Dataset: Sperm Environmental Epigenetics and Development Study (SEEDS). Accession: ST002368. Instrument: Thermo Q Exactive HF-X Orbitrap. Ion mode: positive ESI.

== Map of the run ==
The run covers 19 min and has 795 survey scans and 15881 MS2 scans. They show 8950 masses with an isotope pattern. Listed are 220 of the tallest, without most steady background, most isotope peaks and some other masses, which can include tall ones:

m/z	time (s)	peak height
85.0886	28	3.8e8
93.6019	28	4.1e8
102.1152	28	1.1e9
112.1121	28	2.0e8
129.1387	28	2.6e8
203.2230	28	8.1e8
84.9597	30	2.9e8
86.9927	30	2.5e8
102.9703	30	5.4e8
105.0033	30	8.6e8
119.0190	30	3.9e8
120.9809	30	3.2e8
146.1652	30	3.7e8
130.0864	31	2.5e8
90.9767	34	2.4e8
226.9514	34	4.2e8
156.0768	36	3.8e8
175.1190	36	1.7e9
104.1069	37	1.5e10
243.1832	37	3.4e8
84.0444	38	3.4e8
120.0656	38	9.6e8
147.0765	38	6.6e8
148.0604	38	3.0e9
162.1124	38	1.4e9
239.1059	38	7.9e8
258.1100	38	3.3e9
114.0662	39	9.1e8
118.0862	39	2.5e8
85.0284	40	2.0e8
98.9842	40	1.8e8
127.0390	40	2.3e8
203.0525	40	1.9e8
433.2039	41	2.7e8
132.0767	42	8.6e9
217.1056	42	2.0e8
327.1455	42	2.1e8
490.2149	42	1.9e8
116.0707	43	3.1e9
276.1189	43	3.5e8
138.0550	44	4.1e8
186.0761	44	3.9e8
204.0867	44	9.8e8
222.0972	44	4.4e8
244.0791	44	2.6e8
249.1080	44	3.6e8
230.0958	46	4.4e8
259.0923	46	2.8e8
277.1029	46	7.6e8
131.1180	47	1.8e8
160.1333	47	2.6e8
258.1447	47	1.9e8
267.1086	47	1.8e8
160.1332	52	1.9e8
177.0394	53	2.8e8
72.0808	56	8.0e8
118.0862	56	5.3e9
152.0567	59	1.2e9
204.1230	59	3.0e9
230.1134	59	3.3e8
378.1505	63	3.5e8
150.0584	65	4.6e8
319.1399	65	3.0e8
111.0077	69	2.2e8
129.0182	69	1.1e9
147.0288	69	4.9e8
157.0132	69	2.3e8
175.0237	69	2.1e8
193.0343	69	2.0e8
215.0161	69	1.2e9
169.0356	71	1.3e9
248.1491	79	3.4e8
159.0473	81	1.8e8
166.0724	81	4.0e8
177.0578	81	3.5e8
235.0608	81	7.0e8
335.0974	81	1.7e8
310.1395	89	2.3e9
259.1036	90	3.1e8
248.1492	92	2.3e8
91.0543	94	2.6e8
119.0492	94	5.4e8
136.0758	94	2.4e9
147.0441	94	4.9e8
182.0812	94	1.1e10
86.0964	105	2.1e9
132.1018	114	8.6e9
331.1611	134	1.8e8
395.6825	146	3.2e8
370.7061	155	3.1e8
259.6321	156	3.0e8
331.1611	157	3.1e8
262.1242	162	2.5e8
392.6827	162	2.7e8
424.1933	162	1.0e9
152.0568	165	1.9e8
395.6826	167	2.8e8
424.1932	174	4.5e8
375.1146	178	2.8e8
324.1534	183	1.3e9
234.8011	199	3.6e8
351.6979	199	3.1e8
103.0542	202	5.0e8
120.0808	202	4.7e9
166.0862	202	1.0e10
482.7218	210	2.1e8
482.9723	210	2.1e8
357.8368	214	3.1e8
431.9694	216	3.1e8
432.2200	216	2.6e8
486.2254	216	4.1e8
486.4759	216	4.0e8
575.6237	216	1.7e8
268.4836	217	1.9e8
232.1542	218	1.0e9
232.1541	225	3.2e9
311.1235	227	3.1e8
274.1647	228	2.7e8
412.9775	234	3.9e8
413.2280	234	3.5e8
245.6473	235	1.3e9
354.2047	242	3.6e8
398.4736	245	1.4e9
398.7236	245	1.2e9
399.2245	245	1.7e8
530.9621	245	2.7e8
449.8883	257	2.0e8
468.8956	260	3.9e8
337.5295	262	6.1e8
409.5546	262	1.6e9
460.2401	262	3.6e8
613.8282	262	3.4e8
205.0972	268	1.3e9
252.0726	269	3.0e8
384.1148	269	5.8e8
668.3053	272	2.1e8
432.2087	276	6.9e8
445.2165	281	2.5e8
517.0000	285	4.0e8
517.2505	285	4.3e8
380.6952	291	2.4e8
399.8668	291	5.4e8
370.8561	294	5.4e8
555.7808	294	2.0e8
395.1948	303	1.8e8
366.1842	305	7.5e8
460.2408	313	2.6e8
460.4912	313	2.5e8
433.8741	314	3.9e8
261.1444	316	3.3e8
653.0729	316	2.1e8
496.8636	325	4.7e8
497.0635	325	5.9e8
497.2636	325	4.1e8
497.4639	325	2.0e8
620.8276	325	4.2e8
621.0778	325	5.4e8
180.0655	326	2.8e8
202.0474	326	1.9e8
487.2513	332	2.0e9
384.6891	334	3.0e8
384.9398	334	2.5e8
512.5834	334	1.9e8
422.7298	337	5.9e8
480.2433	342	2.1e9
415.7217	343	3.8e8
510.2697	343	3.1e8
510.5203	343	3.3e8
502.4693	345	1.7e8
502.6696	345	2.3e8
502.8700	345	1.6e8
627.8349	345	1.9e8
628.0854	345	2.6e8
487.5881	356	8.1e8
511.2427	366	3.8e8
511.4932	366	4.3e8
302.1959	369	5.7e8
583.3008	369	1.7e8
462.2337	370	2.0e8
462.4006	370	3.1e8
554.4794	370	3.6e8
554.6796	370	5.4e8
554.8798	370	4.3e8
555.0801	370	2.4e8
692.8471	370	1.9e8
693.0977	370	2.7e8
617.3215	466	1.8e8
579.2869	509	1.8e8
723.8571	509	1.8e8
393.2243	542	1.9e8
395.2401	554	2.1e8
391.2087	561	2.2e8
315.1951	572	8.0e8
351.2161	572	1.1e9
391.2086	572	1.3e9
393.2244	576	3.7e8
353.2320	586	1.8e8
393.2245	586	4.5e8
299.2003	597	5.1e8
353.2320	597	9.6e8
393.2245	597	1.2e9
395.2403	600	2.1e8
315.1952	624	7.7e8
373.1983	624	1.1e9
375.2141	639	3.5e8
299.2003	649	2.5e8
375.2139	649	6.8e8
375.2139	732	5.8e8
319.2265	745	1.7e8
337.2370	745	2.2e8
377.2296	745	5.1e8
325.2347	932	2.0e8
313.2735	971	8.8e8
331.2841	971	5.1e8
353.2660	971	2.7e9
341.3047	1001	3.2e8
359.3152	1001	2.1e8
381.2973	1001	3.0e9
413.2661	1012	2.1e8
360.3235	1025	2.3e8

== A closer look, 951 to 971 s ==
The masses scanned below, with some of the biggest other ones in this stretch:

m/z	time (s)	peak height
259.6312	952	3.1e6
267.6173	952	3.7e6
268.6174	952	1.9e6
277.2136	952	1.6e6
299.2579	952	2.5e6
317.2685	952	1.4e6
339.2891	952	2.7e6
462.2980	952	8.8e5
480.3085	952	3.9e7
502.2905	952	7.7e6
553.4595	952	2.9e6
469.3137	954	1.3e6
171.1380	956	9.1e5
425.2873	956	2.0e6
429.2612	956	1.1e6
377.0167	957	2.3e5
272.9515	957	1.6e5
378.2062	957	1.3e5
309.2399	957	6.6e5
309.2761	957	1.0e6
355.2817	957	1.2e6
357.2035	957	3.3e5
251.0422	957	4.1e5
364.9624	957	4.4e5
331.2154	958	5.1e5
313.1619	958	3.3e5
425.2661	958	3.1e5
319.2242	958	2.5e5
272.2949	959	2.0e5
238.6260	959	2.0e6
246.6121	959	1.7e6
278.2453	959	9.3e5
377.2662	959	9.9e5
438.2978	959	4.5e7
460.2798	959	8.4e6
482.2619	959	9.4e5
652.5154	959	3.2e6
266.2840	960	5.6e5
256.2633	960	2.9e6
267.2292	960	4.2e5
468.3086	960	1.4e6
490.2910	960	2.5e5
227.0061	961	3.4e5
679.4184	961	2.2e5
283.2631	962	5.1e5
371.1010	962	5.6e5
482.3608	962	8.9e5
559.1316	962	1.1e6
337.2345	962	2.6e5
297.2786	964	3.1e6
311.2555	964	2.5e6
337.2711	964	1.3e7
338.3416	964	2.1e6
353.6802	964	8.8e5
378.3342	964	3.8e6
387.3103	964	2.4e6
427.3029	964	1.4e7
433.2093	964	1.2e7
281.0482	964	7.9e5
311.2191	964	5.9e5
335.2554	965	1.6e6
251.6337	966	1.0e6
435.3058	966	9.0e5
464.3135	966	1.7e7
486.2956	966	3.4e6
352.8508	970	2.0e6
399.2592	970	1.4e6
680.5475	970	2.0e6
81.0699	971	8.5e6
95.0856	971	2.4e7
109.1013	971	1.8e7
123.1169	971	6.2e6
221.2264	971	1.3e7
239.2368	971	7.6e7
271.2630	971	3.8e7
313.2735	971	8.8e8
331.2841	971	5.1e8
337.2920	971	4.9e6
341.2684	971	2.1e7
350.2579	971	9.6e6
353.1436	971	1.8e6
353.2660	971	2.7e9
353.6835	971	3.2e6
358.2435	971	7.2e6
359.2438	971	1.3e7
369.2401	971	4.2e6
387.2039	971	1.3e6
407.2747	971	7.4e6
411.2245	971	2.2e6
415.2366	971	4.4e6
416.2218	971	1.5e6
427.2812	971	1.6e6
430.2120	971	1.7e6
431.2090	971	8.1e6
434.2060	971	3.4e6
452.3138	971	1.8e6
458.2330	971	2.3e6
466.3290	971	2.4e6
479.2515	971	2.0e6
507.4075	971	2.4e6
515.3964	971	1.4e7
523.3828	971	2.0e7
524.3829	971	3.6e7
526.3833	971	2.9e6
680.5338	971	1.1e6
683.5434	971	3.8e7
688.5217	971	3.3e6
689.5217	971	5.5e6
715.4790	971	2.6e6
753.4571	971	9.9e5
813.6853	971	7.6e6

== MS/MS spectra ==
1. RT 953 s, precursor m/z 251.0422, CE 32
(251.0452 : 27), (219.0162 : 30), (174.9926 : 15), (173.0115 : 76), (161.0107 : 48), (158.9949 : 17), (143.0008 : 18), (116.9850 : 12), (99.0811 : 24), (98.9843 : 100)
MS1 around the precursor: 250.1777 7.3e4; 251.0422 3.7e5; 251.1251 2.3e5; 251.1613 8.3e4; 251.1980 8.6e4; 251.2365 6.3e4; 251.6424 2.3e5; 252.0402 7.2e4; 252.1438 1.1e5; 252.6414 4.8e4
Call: Reads as metal adduct ion. Estimated probability 0.53. The spectrum may be mixed.

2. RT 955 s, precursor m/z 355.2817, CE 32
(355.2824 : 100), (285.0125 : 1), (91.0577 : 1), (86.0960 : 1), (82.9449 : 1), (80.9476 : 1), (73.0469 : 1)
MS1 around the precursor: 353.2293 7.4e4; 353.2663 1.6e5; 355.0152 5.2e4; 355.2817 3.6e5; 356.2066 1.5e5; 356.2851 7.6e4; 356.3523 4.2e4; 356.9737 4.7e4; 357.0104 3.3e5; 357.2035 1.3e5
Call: Reads as siloxane background ion. Estimated probability 0.95.

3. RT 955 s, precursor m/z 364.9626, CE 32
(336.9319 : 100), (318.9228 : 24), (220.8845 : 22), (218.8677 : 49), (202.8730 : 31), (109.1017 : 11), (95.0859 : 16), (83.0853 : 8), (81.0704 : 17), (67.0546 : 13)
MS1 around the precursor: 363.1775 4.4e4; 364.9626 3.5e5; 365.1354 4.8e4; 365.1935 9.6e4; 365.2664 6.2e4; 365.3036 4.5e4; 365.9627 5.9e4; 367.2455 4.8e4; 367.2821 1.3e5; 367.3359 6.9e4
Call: Reads as inorganic or metal-containing ion. A better scan would help confirm this. Estimated probability 0.78.

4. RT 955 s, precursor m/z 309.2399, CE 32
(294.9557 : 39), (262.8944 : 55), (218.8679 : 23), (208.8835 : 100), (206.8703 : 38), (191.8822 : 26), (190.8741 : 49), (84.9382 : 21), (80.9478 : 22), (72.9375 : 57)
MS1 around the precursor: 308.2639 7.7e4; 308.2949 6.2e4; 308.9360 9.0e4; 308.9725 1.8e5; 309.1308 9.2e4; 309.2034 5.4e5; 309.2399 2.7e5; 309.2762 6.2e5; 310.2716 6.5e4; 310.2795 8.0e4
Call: No confident match or formula. The spectrum may be mixed.

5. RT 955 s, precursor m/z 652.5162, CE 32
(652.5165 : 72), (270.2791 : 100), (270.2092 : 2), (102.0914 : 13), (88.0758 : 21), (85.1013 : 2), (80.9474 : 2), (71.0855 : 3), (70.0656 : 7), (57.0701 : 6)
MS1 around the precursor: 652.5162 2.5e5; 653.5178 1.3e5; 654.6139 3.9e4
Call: Formula candidates: C38H70NO7+ 0.31. Fragments with one fitting formula: 102.0914 C5H12NO+, 88.0758 C4H10NO+, 70.0656 C4H8N+, 57.0701 C4H9+.

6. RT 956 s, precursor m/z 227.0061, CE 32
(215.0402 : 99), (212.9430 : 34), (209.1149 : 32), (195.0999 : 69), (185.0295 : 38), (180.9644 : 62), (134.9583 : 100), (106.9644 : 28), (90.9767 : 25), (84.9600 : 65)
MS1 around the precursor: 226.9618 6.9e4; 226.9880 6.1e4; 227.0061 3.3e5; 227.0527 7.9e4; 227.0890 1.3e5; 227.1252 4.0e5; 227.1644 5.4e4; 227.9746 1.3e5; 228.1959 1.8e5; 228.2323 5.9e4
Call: Mass differences fit C2H6O to 180.9644. The spectrum may be mixed.

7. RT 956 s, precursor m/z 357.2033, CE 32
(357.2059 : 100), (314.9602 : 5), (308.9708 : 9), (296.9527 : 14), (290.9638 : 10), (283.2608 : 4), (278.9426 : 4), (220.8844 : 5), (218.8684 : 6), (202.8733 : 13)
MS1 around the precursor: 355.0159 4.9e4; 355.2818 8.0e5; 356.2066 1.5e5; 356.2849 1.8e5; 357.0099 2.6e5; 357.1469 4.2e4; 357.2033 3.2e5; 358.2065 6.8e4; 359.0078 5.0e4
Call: No annotation.

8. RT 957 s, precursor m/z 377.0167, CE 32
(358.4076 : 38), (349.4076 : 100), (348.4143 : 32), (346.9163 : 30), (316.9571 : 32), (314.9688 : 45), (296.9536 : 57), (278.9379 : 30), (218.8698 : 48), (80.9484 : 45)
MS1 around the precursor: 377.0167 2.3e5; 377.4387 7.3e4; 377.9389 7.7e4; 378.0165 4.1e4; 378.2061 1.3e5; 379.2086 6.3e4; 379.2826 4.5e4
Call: Reads as inorganic or metal-containing ion. Estimated probability 0.80.

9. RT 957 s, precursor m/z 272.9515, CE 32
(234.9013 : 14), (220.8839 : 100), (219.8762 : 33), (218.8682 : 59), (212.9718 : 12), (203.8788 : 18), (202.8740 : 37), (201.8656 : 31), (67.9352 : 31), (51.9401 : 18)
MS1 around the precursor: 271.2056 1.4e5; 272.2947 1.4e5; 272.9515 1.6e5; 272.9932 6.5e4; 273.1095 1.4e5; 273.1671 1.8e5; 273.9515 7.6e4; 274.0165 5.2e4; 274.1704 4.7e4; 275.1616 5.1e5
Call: Reads as inorganic or metal-containing ion. Estimated probability 0.80. The spectrum may be mixed.

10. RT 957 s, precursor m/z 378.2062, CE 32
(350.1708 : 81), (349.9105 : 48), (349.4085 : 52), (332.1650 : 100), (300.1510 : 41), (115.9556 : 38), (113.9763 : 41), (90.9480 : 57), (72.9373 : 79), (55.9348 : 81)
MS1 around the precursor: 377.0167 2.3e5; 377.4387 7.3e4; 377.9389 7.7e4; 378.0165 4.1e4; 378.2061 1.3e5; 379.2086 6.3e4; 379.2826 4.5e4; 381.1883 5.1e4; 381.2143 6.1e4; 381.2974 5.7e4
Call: Reads as iron adduct ion (FeC17H38O5+). Estimated probability 0.71.

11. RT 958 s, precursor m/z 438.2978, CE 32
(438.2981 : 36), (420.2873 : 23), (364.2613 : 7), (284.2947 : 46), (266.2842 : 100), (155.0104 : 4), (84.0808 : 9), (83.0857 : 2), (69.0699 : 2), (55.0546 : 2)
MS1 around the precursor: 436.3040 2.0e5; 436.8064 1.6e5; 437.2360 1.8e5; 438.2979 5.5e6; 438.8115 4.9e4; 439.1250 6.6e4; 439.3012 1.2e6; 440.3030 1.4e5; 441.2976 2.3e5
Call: [M+H]+ of LPE O-16:1, C21H44NO6P; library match, given at the level the spectrum supports. The chain is known only by its carbons and double bonds.
Peaks:
  83.0857 = C6H11+
  84.0808 = C5H10N+
  155.0104 = C3H8O5P+
  266.2842 = C18H36N+ loss of C3H9O6P
  284.2947 = C18H38NO+ loss of C3H7O5P
  364.2613 = C18H39NO4P+ loss of C3H6O2
  420.2873 = C21H43NO5P+ loss of H2O
  438.2981 = C21H45NO6P+ (precursor)

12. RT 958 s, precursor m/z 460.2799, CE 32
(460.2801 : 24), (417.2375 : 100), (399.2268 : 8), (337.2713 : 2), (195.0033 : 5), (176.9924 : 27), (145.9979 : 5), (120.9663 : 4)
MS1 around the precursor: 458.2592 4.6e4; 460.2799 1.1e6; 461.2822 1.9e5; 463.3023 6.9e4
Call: Elutes with scan 11, and together they fit one molecule, C21H44NO6P, as [M+H]+ there and [M+Na]+ here. A weak lead: LPE O-16:1, C21H44NO6P, [M+Na]+. Estimated probability 0.54.
Peaks:
  145.9979 = C2H6NNaO3P+
  176.9924 = C3H7NaO5P+
  195.0033 = C3H9NaO6P+
  399.2268 = C19H37NaO5P+ loss of C2H7NO
  417.2375 = C19H39NaO6P+ loss of C2H5N
  460.2801 = C21H44NNaO6P+ (precursor)

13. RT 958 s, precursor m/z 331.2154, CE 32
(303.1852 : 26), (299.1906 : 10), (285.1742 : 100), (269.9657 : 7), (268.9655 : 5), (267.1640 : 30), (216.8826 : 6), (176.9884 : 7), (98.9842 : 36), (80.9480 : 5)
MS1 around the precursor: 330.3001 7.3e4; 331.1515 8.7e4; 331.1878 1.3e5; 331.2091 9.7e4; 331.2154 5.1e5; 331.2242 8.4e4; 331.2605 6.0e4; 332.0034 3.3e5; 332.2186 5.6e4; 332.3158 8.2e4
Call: Mass differences fit C2H6O to 285.1742. The spectrum may be mixed.

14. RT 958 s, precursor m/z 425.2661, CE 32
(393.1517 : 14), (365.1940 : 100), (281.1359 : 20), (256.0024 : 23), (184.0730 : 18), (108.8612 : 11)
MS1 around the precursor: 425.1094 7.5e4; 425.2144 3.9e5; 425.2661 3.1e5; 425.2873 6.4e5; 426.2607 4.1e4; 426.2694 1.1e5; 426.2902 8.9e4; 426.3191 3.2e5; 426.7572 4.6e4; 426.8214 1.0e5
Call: Best ion formula, uncertain: C25H38NaO4+. Another ion of the same compound would help confirm this. The spectrum may be mixed.

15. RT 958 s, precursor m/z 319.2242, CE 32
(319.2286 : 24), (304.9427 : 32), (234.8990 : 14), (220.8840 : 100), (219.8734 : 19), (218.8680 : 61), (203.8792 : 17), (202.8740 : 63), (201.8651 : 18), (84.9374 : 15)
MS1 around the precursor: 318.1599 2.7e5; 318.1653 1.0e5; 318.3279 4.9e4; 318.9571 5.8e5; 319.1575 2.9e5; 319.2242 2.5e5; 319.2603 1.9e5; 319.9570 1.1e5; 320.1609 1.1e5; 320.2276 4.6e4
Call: Best ion formula, uncertain: C18H32NaO3+. Another ion of the same compound would help confirm this. Some main peaks are unassigned, so the spectrum may be mixed. The spectrum may be mixed.

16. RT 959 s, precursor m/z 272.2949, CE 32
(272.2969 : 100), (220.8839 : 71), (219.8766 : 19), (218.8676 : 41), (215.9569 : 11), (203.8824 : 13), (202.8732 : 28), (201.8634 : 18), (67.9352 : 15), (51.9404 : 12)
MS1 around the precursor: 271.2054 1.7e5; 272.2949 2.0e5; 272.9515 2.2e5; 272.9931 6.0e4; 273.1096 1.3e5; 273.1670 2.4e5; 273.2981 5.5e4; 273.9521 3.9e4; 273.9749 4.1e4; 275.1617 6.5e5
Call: Reads as inorganic or metal-containing ion. Estimated probability 0.80. The spectrum may be mixed.

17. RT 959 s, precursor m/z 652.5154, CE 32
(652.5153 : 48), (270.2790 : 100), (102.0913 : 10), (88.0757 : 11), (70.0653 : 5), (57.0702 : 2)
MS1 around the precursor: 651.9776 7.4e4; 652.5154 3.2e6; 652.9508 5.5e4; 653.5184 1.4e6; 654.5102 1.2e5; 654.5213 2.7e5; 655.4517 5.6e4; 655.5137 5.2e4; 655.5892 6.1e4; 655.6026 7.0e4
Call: Formula candidates: C38H70NO7+ 0.89. If right, neutral C38H69NO7, [M+H]+. If C38H70NO7+: fragment formulas: 270.2790 C17H36NO+, 102.0913 C5H12NO+, 88.0757 C4H10NO+, 70.0653 C4H8N+.

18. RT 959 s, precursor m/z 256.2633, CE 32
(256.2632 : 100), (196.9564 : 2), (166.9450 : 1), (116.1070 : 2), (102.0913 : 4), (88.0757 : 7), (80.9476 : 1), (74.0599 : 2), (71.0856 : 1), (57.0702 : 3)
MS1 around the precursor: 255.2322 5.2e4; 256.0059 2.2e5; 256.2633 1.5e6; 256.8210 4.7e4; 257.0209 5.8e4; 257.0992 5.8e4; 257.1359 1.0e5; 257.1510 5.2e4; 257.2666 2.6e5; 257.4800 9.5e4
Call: [M+H]+ of C16H33NO; probably Palmitamide, CCCCCCCCCCCCCCCC(N)=O or a near isomer. Estimated probability 0.84.
Peaks:
  57.0702 = C4H9+ loss of C12H25NO
  71.0856 = C5H11+ loss of C11H23NO
  74.0599 = C3H8NO+ loss of C13H26
  88.0757 = C4H10NO+ loss of C12H24
  102.0913 = C5H12NO+ loss of C11H22
  116.1070 = C6H14NO+ loss of C10H20
  256.2632 = C16H34NO+ (precursor)

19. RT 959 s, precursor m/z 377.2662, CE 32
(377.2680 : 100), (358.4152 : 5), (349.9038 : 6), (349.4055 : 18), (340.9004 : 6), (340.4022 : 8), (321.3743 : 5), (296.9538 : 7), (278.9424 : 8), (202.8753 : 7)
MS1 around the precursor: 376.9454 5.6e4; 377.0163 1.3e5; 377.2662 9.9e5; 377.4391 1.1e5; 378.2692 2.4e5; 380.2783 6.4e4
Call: Ion formula C21H38NaO4+; adduct and structure open. Another ion of the same compound would help confirm this.

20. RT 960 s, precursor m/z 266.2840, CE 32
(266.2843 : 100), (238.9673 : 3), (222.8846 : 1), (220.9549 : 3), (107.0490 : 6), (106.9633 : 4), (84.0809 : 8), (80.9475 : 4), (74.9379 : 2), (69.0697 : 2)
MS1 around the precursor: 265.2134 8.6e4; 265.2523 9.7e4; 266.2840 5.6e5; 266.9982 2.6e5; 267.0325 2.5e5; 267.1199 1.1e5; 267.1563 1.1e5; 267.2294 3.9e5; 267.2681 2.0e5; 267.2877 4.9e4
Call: Best ion formula, uncertain: C18H36N+. Possibly formed in the source.

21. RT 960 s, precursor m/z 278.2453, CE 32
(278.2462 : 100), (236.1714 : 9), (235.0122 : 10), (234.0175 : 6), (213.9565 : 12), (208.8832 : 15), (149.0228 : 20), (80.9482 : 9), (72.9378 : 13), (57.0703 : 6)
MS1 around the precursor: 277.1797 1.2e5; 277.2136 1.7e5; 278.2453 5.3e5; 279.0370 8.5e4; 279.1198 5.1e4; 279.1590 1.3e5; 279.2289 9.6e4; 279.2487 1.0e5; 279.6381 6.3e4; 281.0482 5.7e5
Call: Comes out with scan 18, and the two masses fit one molecule, C16H33NO, as [M+H]+ there and [M+Na]+ here. That would make the ion C16H33NNaO+.

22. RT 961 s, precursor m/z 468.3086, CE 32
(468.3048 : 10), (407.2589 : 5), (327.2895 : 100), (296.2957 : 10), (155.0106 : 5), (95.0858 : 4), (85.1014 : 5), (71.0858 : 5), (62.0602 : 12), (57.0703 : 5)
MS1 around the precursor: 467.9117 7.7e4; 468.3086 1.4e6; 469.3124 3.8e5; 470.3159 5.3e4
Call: Fragments are those of a lysophosphatidylethanolamine. Mass fits LPE 17:0, C22H46NO7P, as [M+H]+.
Peaks:
  57.0703 = C4H9+
  62.0602 = C2H8NO+
  71.0858 = C5H11+
  85.1014 = C6H13+
  95.0858 = C7H11+
  155.0106 = C3H8O5P+
  296.2957 = C19H38NO+ loss of C3H9O6P
  327.2895 = C20H39O3+ loss of C2H8NO4P
  468.3048 = C22H47NO7P+ (precursor)

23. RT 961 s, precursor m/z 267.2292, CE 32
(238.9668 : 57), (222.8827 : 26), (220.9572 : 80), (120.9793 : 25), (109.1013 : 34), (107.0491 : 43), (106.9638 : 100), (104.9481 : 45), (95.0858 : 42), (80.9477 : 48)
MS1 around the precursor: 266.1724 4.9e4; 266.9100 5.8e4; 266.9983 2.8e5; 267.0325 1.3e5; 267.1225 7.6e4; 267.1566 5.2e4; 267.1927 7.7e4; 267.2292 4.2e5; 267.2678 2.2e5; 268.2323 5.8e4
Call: Unknown. The spectrum may be mixed.

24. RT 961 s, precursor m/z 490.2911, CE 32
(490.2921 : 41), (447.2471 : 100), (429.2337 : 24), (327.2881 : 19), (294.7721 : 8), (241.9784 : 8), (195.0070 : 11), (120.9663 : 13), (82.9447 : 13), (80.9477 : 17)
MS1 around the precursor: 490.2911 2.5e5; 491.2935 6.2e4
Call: Elutes with scan 22, and together they fit one molecule, C22H46NO7P, as [M+H]+ there and [M+Na]+ here. The ion is then C22H46NNaO7P+.
Peaks:
  447.2471 = C20H41NaO7P+ loss of C2H5N
  490.2921 = C22H46NNaO7P+ (precursor)

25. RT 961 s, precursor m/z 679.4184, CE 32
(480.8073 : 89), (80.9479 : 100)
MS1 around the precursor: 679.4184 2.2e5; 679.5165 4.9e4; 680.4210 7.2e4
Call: Best ion formula, uncertain: C39H60NaO8+. A better scan would help confirm this.

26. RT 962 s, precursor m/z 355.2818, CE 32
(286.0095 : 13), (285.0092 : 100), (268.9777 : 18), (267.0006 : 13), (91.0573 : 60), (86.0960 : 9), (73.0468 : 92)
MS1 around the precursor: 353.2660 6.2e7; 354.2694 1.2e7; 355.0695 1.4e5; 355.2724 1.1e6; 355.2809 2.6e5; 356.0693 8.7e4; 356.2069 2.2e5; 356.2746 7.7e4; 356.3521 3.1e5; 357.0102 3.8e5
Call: Reads as siloxane background ion. Estimated probability 0.95. The spectrum may be mixed.

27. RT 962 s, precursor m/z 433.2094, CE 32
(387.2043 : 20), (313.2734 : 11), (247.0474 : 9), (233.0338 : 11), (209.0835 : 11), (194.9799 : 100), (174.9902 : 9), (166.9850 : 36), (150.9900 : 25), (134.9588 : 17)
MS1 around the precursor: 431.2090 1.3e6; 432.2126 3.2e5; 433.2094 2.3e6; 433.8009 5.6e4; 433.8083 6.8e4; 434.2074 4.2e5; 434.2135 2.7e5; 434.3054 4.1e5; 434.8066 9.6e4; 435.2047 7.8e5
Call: Formula candidates: C20H34ClN2O6+ 0.35. Mass differences fit CH2O2 to 387.2043.

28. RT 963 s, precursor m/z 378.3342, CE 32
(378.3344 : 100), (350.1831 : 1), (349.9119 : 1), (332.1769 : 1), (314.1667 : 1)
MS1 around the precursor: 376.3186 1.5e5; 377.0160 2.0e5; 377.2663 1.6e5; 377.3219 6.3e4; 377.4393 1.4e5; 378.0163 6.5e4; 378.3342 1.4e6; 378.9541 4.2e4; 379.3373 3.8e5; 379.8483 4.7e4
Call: Best ion formula, uncertain: C22H45NNaO2+. Another ion of the same compound would help confirm this.

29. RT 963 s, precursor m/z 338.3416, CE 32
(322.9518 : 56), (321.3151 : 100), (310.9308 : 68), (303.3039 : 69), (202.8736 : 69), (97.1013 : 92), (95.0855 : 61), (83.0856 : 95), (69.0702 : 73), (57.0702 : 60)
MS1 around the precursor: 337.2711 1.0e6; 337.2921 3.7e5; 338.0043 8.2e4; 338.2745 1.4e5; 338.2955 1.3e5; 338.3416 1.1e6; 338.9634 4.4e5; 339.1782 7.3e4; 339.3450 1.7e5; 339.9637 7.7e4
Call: Likely the lipid FA 22:1 amide (C22H43NO, [M+H]+). Estimated probability 0.82.
Peaks:
  57.0702 = C4H9+
  69.0702 = C5H9+
  83.0856 = C6H11+
  95.0855 = C7H11+
  97.1013 = C7H13+
  303.3039 = C22H39+ loss of H2O + NH3
  321.3151 = C22H41O+ loss of NH3

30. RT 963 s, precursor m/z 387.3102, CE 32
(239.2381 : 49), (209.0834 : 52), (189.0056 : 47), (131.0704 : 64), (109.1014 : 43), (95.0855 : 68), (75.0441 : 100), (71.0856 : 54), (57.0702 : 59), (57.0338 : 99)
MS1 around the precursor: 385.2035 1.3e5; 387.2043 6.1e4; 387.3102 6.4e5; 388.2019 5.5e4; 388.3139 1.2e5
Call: Best ion formula, uncertain: C22H43O5+.

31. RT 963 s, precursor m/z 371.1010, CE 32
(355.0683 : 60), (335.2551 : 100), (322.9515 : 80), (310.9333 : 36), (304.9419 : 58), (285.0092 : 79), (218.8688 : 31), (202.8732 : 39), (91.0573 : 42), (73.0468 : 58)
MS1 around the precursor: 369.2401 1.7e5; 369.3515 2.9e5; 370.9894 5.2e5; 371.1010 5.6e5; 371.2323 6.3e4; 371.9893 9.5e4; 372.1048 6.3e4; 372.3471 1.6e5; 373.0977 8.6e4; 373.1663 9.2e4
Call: Not annotated. The spectrum may be mixed.

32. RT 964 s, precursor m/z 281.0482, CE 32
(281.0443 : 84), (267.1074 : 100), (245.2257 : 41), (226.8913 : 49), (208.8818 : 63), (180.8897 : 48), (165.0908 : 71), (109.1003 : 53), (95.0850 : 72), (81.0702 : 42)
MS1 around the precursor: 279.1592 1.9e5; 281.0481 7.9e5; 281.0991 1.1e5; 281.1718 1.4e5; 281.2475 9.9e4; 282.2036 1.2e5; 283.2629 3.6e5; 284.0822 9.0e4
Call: Reads as inorganic or metal-containing ion. A better scan would help confirm this. Estimated probability 0.78.

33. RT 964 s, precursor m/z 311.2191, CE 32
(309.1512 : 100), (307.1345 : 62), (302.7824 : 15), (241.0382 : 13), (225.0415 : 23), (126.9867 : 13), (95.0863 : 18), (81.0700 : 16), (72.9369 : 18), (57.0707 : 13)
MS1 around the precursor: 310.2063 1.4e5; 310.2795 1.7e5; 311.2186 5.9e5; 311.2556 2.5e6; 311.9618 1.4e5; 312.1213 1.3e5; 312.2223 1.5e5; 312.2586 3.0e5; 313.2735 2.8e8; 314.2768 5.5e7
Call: Fragments with one fitting formula: 81.0700 C6H9+. The spectrum may be mixed.

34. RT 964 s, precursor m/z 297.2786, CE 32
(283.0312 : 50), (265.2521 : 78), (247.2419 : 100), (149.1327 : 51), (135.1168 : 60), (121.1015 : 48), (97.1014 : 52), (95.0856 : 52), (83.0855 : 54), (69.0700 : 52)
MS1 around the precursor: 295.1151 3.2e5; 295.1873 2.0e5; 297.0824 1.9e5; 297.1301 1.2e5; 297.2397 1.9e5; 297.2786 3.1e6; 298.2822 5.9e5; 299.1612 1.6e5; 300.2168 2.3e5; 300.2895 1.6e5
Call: Likely formula C19H36O2 ([M+H]+, ion C19H37O2+). Estimated probability 0.82.
Peaks:
  69.0700 = C5H9+
  83.0855 = C6H11+
  95.0856 = C7H11+
  97.1014 = C7H13+
  121.1015 = C9H13+
  135.1168 = C10H15+
  149.1327 = C11H17+
  247.2419 = C18H31+
  265.2521 = C18H33O+ loss of CH4O

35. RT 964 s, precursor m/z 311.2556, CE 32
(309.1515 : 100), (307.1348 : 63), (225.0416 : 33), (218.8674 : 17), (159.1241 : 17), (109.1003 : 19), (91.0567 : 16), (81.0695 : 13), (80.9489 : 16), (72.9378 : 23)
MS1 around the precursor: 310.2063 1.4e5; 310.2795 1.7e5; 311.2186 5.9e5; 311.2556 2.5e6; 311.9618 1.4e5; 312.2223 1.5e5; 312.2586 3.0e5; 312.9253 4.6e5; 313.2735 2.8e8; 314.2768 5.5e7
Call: Fragments with one fitting formula: 159.1241 C6H15N4O+, 81.0695 C6H9+.

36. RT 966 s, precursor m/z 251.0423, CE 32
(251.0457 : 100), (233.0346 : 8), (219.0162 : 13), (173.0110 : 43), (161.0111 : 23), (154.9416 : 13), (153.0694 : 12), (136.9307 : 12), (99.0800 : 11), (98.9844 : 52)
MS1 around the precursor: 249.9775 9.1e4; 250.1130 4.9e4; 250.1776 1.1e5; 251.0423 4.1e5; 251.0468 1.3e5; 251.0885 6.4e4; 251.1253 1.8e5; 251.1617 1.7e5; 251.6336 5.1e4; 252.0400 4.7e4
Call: Reads as metal adduct ion. Estimated probability 0.53. The spectrum may be mixed.

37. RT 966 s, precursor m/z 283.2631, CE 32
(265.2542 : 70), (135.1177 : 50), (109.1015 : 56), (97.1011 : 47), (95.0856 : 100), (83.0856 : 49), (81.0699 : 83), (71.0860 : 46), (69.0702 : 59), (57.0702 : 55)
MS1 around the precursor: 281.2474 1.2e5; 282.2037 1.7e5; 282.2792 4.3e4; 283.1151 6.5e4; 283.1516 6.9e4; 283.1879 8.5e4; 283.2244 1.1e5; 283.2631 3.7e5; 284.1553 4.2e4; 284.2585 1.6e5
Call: Fragments with one fitting formula: 109.1015 C8H13+, 97.1011 C7H13+, 95.0856 C7H11+, 83.0856 C6H11+, 81.0699 C6H9+, 71.0860 C5H11+, 69.0702 C5H9+, 57.0702 C4H9+.

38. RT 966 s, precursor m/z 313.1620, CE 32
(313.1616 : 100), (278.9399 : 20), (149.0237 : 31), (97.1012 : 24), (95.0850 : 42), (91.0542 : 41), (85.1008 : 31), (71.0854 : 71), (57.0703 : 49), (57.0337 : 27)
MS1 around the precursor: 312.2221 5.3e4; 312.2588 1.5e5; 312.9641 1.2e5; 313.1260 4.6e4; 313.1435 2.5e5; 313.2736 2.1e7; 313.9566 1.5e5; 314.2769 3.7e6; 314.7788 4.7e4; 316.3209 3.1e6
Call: Reads as siloxane background ion. A better scan would help confirm this. Estimated probability 0.93. The spectrum may be mixed.

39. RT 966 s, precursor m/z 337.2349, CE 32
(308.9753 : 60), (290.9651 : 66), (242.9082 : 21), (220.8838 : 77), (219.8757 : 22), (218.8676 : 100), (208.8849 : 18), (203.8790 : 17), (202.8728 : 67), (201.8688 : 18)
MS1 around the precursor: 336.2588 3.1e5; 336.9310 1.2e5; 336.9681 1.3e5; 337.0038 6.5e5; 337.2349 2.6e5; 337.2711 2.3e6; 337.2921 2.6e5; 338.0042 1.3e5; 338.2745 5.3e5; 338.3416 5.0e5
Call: Best ion formula, uncertain: C18H34NaO4+. Another ion of the same compound would help confirm this. The spectrum may be mixed.

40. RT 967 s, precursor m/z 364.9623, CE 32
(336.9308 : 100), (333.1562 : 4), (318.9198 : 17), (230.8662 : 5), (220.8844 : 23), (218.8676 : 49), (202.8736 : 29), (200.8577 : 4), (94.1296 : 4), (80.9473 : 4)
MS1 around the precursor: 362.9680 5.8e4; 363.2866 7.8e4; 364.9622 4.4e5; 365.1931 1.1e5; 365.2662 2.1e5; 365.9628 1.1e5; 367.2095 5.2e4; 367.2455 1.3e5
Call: Reads as inorganic or metal-containing ion. Estimated probability 0.80.

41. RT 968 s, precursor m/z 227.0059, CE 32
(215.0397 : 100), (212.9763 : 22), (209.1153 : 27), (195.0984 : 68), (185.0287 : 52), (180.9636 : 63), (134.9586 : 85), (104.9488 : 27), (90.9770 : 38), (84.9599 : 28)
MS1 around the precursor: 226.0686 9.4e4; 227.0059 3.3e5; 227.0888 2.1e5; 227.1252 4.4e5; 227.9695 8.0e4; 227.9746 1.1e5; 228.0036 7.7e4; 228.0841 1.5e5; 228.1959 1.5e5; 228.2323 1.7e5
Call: Reads as nickel adduct ion (NiC6H12NO3Na+). Estimated probability 0.52. The spectrum may be mixed.

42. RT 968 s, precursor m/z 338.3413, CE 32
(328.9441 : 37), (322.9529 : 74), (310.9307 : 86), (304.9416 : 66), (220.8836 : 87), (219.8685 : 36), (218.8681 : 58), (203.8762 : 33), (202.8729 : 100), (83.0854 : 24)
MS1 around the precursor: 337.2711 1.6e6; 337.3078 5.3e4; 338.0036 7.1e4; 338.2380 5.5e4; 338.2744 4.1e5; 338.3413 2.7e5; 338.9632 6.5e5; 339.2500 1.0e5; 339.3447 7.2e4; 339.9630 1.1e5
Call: Best ion formula, uncertain: C22H44NO+. Some main peaks are unassigned, so the spectrum may be mixed. The spectrum may be mixed.

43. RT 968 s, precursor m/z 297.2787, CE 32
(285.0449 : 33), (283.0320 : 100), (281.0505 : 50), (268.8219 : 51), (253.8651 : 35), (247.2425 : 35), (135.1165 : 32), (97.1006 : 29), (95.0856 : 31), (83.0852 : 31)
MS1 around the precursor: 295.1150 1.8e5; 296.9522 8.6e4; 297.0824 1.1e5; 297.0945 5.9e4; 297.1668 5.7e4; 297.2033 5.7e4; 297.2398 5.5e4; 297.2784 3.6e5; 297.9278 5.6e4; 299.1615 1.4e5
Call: Best ion formula, uncertain: C19H37O2+. The spectrum may be mixed.

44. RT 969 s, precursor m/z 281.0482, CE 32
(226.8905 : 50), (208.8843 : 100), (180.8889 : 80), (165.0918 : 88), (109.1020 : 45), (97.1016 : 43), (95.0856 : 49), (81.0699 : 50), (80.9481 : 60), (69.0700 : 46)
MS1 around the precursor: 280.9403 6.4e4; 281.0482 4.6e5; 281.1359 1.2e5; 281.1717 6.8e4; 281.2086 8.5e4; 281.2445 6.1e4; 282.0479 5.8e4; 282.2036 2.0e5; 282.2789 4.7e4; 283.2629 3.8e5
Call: Reads as inorganic or metal-containing ion. A better scan would help confirm this. Estimated probability 0.78.

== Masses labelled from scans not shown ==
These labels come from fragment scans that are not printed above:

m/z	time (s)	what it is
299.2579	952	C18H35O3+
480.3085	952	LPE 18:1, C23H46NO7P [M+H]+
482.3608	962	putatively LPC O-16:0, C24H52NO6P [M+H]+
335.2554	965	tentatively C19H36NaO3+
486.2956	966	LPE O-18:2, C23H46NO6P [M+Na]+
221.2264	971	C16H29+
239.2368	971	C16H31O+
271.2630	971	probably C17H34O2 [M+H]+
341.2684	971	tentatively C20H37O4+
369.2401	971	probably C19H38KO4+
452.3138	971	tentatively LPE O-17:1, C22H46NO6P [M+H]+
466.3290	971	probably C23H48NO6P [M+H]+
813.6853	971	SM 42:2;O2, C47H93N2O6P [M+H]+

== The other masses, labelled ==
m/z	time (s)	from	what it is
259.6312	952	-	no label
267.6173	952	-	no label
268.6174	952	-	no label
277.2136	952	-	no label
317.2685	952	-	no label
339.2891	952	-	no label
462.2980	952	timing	probably [M+H-H2O]+ of the molecule that gives 480.3085 (LPE 18:1)
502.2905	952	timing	probably [M+Na]+ of the molecule that gives 480.3085 (LPE 18:1)
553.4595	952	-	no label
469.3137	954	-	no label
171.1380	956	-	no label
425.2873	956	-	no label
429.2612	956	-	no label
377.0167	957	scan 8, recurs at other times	probably an inorganic or metal-containing ion (perhaps background, or a peak's tail)
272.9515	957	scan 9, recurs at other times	probably an inorganic or metal-containing ion (perhaps background, or a peak's tail)
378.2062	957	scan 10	probably an iron adduct ion
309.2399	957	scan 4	no label
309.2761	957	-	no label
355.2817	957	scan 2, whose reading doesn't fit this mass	no label
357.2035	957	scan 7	no label
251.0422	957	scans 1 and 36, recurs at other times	probably a metal adduct ion (perhaps background, or a peak's tail)
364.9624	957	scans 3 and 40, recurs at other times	probably an inorganic or metal-containing ion (perhaps background, or a peak's tail)
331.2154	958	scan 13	no label
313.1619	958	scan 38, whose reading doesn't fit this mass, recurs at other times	no label (perhaps background, or a peak's tail)
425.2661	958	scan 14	tentatively C25H38NaO4+ (the spectrum may be mixed)
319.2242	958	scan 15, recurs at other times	tentatively C18H32NaO3+ (the spectrum may be mixed) (perhaps background, or a peak's tail)
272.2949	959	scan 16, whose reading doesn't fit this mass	no label
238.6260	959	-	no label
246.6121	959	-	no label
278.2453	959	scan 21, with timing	probably [M+Na]+ of the molecule that gives 256.2633 (likely Palmitamide or an isomer), usually a lab contaminant
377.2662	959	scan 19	probably C21H38NaO4+
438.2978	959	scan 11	putatively LPE O-16:1, C21H44NO6P [M+H]+
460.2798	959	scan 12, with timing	probably [M+Na]+ of the molecule that gives 438.2978 (putatively LPE O-16:1)
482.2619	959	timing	probably [M+2Na-H]+ of the molecule that gives 438.2978 (putatively LPE O-16:1)
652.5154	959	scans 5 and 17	no label
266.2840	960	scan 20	tentatively C18H36N+
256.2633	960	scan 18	likely Palmitamide or an isomer, C16H33NO [M+H]+, usually a lab contaminant
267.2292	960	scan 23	no label
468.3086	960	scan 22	LPE 17:0, C22H46NO7P [M+H]+
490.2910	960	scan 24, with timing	probably [M+Na]+ of the molecule that gives 468.3086 (LPE 17:0)
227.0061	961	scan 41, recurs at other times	probably a nickel adduct ion (perhaps background, or a peak's tail)
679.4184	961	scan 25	tentatively C39H60NaO8+
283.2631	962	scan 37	no label
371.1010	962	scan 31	no label
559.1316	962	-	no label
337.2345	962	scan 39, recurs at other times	tentatively C18H34NaO4+ (the spectrum may be mixed) (perhaps background, or a peak's tail)
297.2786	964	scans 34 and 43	probably C19H36O2 [M+H]+
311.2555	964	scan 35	no label
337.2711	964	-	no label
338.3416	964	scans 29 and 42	likely FA 22:1 amide, C22H43NO [M+H]+, usually a lab contaminant
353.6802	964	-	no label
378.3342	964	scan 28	tentatively C22H45NNaO2+
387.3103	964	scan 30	tentatively C22H43O5+
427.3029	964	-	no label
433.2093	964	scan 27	no label
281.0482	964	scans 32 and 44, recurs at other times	probably an inorganic or metal-containing ion (perhaps background, or a peak's tail)
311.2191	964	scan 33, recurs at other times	no label (perhaps background, or a peak's tail)
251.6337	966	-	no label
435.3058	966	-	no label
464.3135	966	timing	probably [M+H]+ of the molecule that gives 486.2956 (LPE O-18:2)
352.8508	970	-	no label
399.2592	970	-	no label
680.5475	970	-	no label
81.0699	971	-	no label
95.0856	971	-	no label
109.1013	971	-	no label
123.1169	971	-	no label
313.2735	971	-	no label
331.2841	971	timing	probably [M+H]+ of the molecule that gives 369.2401 (C19H38O4)
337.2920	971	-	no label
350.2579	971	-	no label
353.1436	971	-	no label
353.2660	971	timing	probably [M+Na]+ of the molecule that gives 369.2401 (C19H38O4)
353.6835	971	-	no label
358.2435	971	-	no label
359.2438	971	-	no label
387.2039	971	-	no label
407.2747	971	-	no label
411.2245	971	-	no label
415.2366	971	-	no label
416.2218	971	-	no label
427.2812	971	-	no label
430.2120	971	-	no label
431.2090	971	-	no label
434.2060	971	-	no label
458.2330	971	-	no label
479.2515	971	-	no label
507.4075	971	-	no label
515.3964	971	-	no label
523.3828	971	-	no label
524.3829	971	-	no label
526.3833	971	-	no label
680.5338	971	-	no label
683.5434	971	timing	probably [2M+Na]+ of the molecule that gives 369.2401 (C19H38O4)
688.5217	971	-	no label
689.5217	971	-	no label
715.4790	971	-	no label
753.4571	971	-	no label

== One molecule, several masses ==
- At 952 s, 3 masses probably come from one molecule, LPE 18:1 (C23H46NO7P): 480.3085 [M+H]+, 502.2905 [M+Na]+ and 462.2980 [M+H-H2O]+.
- At 959 s, 3 masses probably come from one molecule, putatively LPE O-16:1 (C21H44NO6P): 438.2978 [M+H]+, 460.2798 [M+Na]+ and 482.2619 [M+2Na-H]+.
- At 960 s, 2 masses probably come from one molecule, likely Palmitamide or an isomer (C16H33NO), usually a lab contaminant: 256.2633 [M+H]+ and 278.2453 [M+Na]+.
- At 960 s, 2 masses probably come from one molecule, LPE 17:0 (C22H46NO7P): 468.3086 [M+H]+ and 490.2910 [M+Na]+.
- At 966 s, 2 masses probably come from one molecule, LPE O-18:2 (C23H46NO6P): 486.2956 [M+Na]+ and 464.3135 [M+H]+.
- At 971 s, 4 masses probably come from one molecule, C19H38O4: 369.2401 [M+K]+, 331.2841 [M+H]+, 353.2660 [M+Na]+ and 683.5434 [2M+Na]+.